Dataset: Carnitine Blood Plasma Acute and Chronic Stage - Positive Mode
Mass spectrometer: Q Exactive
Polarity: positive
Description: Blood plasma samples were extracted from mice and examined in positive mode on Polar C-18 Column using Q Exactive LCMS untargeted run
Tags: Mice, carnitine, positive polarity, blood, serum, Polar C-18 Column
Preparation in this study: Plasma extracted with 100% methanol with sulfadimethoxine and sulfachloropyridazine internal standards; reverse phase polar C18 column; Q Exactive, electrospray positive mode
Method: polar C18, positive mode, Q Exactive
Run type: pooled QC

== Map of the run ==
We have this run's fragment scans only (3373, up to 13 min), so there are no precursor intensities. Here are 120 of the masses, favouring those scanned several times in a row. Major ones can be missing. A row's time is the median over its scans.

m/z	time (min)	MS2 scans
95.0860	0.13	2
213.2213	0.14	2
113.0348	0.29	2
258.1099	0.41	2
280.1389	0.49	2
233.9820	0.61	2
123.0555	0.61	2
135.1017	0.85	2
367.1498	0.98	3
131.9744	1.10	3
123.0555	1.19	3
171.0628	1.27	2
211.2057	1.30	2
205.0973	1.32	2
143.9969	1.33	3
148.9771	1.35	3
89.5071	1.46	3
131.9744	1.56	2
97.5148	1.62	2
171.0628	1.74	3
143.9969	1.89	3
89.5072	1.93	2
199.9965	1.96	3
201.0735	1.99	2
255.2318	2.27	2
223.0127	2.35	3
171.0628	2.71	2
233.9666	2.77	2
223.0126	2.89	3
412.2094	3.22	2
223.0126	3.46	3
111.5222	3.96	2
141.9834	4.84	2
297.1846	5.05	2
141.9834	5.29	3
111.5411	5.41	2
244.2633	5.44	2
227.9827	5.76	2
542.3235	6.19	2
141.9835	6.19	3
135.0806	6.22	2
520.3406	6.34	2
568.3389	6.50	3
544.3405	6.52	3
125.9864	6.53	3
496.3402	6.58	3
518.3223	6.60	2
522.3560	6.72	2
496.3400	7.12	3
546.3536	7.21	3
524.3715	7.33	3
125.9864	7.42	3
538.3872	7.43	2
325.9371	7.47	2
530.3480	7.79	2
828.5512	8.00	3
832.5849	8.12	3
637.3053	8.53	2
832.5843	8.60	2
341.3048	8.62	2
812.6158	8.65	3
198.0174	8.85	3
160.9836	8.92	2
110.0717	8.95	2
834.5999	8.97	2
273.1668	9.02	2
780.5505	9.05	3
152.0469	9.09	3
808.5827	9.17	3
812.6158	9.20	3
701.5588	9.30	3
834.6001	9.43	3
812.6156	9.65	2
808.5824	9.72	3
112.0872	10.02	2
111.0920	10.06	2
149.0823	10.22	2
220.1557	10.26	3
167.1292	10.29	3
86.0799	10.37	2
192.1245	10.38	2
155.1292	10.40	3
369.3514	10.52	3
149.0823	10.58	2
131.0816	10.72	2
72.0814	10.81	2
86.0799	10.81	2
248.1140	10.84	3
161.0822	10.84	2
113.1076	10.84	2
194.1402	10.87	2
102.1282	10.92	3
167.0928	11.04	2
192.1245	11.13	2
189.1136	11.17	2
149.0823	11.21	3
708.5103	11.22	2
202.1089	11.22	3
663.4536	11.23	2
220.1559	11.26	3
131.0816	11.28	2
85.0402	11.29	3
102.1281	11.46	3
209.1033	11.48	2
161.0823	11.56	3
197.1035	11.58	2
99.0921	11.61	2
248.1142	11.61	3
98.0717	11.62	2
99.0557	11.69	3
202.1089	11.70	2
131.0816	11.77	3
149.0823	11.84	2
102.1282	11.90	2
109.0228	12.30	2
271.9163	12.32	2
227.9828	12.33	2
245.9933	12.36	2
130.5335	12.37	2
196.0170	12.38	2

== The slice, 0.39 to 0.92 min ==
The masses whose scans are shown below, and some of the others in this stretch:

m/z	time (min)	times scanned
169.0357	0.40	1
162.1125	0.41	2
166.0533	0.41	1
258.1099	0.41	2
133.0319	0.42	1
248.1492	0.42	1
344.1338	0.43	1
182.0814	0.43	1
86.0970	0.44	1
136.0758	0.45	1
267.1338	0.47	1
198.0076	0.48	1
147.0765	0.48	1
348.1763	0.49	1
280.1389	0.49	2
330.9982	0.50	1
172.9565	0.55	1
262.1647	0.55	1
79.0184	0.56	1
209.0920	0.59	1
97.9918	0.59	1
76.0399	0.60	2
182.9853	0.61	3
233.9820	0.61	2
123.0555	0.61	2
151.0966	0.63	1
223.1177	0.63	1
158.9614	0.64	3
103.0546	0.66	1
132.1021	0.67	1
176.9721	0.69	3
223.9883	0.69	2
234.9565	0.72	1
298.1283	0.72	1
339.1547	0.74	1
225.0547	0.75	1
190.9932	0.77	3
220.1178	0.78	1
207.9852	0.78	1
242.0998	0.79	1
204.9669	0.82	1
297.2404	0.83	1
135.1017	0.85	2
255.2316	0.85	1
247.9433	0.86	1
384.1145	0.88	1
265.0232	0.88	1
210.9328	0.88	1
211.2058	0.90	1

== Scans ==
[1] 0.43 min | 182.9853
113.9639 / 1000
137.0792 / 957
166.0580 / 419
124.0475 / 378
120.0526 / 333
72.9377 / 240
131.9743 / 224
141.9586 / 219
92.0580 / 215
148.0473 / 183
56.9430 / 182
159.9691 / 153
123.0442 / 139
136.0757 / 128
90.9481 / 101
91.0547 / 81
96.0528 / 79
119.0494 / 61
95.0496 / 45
Probably not a sample metabolite as such: iron adduct ion, FeC5H7N2O2+. A better scan would help confirm this. Estimated probability 0.76.

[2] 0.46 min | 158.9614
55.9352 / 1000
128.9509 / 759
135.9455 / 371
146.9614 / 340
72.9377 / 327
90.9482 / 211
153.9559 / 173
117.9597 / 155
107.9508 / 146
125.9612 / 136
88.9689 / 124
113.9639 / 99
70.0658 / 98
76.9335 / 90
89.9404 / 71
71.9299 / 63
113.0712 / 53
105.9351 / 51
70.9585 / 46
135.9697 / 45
Reads as salt cluster ion. Estimated probability 0.80.

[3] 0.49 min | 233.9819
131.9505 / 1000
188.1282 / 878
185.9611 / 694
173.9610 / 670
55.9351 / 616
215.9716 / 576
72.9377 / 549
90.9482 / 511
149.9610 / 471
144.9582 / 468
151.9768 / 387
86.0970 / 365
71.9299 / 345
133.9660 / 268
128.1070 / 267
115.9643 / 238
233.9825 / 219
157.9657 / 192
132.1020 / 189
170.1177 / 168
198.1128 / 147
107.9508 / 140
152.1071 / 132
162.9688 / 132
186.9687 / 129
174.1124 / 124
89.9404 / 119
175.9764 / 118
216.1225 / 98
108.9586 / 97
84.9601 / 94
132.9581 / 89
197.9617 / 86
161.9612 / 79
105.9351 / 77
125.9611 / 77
Reads as inorganic or metal-containing ion. Estimated probability 0.80.

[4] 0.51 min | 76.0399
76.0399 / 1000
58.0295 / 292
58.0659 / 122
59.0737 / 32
Tentative composition C2H6NO2+. Estimated probability 0.83.
Peak formulas, by exact mass:
- 58.0295 = C2H4NO+ (H2O lost)
- 76.0399 = precursor
Chance of each structure for C2H5NO2 [M+H]+:
- Glycine, NCC(=O)O (0.18)
- 2-hydroxyacetamide, NC(=O)CO (0.10)
- 2-aminooxiran-2-ol, NC1(O)CO1 (0.05)
- 3-aminooxiran-2-ol, NC1OC1O (0.04)
- Acetohydroxamic acid, CC(=O)NO (0.04)
- something else (0.59)

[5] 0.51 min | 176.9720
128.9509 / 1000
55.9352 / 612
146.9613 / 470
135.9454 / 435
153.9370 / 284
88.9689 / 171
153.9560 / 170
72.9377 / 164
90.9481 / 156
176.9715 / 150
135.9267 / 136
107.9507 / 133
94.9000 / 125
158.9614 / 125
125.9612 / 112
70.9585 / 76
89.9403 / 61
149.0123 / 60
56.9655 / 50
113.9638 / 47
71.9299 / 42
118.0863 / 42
Reads as inorganic or metal-containing ion. Estimated probability 0.80.

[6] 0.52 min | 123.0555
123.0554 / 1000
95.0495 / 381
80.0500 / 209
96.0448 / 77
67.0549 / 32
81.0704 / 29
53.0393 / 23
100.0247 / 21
Composition C6H7N2O+; not identified further.

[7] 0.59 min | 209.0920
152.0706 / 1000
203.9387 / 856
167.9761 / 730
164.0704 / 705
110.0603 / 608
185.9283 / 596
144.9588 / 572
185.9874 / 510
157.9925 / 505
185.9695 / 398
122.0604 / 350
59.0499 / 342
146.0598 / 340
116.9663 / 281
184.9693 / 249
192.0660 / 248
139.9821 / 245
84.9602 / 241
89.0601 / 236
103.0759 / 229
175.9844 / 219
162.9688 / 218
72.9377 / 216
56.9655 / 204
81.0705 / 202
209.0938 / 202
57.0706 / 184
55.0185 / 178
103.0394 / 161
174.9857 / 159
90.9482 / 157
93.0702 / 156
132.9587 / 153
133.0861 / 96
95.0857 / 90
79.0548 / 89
Composition C10H13N2O3+; not identified further. A better scan would help confirm this. Much of the strong signal is not assigned to this ion.

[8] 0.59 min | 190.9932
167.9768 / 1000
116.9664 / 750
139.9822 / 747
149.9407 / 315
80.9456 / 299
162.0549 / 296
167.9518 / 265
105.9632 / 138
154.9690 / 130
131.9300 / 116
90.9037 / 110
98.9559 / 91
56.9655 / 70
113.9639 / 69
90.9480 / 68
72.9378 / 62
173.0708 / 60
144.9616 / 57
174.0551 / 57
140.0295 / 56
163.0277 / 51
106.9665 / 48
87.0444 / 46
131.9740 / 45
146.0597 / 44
Reads as inorganic or metal-containing ion. Estimated probability 0.80.

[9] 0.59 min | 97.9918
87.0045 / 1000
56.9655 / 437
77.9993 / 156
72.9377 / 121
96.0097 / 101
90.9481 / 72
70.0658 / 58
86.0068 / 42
Probably not a sample metabolite as such: magnesium adduct ion, MgC2H4NS+. Estimated probability 0.91.

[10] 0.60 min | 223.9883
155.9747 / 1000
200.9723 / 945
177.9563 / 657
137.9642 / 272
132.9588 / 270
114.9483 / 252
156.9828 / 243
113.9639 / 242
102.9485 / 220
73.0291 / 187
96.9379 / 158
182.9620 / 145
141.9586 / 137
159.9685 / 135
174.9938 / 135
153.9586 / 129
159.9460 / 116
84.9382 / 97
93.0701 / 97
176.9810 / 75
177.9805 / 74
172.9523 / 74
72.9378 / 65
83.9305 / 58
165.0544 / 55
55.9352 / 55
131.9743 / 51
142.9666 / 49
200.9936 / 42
Reads as inorganic or metal-containing ion. Estimated probability 0.80.

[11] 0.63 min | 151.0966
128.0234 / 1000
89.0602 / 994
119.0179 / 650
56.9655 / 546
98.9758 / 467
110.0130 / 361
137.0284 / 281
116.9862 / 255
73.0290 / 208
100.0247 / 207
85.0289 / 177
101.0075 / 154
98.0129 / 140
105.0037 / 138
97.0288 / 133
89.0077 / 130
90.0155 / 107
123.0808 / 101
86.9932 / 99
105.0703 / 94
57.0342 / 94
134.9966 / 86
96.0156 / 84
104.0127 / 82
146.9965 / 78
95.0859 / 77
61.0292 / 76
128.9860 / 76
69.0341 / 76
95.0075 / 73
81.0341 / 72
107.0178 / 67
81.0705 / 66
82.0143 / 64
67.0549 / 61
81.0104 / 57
Composition C6H15O4+; not identified further. Much of the strong signal is not assigned to this ion.

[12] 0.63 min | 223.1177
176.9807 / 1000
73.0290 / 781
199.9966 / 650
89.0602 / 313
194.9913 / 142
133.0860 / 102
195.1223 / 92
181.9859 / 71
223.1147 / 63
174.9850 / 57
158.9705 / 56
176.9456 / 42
Composition C9H19O6+; not identified further. Much of the strong signal is not assigned to this ion.

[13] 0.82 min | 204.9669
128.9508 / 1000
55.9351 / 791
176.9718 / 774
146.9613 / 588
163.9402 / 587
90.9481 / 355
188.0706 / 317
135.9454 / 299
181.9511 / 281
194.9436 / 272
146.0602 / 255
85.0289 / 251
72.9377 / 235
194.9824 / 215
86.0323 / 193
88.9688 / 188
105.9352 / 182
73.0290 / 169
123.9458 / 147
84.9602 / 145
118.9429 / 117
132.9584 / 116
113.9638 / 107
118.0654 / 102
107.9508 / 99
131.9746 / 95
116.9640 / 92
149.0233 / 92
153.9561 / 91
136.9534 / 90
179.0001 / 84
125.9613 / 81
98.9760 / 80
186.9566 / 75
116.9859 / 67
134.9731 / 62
Reads as inorganic or metal-containing ion. Estimated probability 0.80.

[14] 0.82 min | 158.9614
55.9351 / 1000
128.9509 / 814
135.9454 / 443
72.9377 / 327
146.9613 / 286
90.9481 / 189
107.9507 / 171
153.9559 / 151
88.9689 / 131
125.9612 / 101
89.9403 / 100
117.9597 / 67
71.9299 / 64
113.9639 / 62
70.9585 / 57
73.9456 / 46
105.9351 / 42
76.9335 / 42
Reads as salt cluster ion. Estimated probability 0.80.

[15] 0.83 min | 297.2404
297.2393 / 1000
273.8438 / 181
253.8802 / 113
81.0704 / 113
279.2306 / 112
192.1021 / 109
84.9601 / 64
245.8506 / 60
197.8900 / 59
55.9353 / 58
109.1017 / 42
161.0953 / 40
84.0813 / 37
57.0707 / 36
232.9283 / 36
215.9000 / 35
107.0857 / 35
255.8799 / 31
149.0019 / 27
Neutral losses: H2O to 279.2306. By mass alone: 84.0813 C5H10N+, 81.0704 C6H9+, 57.0707 C4H9+. Possible markers: 84.0813 (lysine or pipecolate immonium).

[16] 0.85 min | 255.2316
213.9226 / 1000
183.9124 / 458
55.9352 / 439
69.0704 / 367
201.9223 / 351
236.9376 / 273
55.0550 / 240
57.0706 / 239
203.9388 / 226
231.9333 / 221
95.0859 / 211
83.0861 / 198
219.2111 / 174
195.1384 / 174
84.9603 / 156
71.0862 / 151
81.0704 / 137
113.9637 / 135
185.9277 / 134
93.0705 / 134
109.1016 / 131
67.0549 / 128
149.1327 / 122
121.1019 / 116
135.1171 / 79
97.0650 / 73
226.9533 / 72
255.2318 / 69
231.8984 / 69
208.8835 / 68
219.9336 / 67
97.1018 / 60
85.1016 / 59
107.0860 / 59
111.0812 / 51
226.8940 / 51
Composition C16H31O2+; not identified further. Much of the strong signal is not assigned to this ion.

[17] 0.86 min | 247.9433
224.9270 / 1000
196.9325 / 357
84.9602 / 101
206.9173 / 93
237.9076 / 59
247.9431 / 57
Reads as inorganic or metal-containing ion. Estimated probability 0.80.

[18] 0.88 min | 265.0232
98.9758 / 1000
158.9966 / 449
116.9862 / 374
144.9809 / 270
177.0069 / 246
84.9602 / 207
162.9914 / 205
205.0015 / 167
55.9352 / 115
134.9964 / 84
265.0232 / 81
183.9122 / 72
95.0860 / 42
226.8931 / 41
Probably not a sample metabolite as such: calcium adduct ion, CaC7H13O8+. Estimated probability 0.92.

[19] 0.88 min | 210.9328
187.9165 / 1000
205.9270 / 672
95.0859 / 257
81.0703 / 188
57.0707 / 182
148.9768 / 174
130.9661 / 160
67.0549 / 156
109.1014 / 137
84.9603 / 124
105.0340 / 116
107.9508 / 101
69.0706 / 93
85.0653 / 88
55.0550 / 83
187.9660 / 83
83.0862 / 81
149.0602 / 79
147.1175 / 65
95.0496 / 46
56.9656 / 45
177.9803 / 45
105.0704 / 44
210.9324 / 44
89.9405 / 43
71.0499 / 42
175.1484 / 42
Probably not a sample metabolite as such: iron adduct ion, FeC7H2NO2Na+. Estimated probability 0.90.

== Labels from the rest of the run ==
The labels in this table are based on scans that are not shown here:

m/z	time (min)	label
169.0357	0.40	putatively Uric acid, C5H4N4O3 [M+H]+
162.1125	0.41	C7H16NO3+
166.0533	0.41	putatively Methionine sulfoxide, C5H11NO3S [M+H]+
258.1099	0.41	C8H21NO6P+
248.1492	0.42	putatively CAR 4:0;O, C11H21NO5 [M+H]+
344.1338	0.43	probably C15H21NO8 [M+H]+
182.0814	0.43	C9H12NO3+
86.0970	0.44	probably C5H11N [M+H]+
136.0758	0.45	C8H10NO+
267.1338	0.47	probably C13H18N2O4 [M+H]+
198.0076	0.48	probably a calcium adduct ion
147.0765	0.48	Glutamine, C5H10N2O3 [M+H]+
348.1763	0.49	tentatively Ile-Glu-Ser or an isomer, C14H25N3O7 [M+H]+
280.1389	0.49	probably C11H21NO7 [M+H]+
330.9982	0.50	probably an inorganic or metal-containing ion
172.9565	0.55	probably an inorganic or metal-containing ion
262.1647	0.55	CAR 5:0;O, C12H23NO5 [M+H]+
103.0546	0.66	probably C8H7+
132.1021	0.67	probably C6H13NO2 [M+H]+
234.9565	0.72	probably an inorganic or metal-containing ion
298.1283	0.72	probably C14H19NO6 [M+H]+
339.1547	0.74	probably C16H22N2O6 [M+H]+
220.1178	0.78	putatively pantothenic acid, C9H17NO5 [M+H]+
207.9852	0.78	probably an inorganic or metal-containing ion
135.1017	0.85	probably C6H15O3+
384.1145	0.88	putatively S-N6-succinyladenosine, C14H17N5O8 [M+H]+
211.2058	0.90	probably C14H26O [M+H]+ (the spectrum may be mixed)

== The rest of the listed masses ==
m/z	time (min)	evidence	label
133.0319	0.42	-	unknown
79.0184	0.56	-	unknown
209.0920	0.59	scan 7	probably C10H13N2O3+ (the spectrum may be mixed)
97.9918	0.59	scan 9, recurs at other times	probably a magnesium adduct ion (perhaps background, or a peak's tail)
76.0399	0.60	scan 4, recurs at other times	tentatively C2H6NO2+ (perhaps background, or a peak's tail)
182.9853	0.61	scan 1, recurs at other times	probably an iron adduct ion (perhaps background, or a peak's tail)
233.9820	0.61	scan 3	probably an inorganic or metal-containing ion
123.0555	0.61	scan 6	probably C6H7N2O+
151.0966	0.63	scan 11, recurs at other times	probably C6H15O4+ (the spectrum may be mixed) (perhaps background, or a peak's tail)
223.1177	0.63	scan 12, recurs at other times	probably C9H19O6+ (the spectrum may be mixed) (perhaps background, or a peak's tail)
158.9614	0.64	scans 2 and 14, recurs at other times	probably a salt cluster ion (perhaps background, or a peak's tail)
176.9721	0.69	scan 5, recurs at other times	probably an inorganic or metal-containing ion (perhaps background, or a peak's tail)
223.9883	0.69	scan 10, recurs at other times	probably an inorganic or metal-containing ion (perhaps background, or a peak's tail)
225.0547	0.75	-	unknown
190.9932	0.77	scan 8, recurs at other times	probably an inorganic or metal-containing ion (perhaps background, or a peak's tail)
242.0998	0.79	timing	probably [M+Na]+ of the molecule that gives 220.1178 (putatively pantothenic acid)
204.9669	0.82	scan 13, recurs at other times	probably an inorganic or metal-containing ion (perhaps background, or a peak's tail)
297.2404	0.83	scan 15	unknown
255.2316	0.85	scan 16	probably C16H31O2+ (the spectrum may be mixed)
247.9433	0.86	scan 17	probably an inorganic or metal-containing ion
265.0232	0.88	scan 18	probably a calcium adduct ion
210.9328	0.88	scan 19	probably an iron adduct ion

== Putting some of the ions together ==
- At 0.78 min, 2 masses probably come from one molecule, putatively pantothenic acid (C9H17NO5): 220.1178 [M+H]+ and 242.0998 [M+Na]+.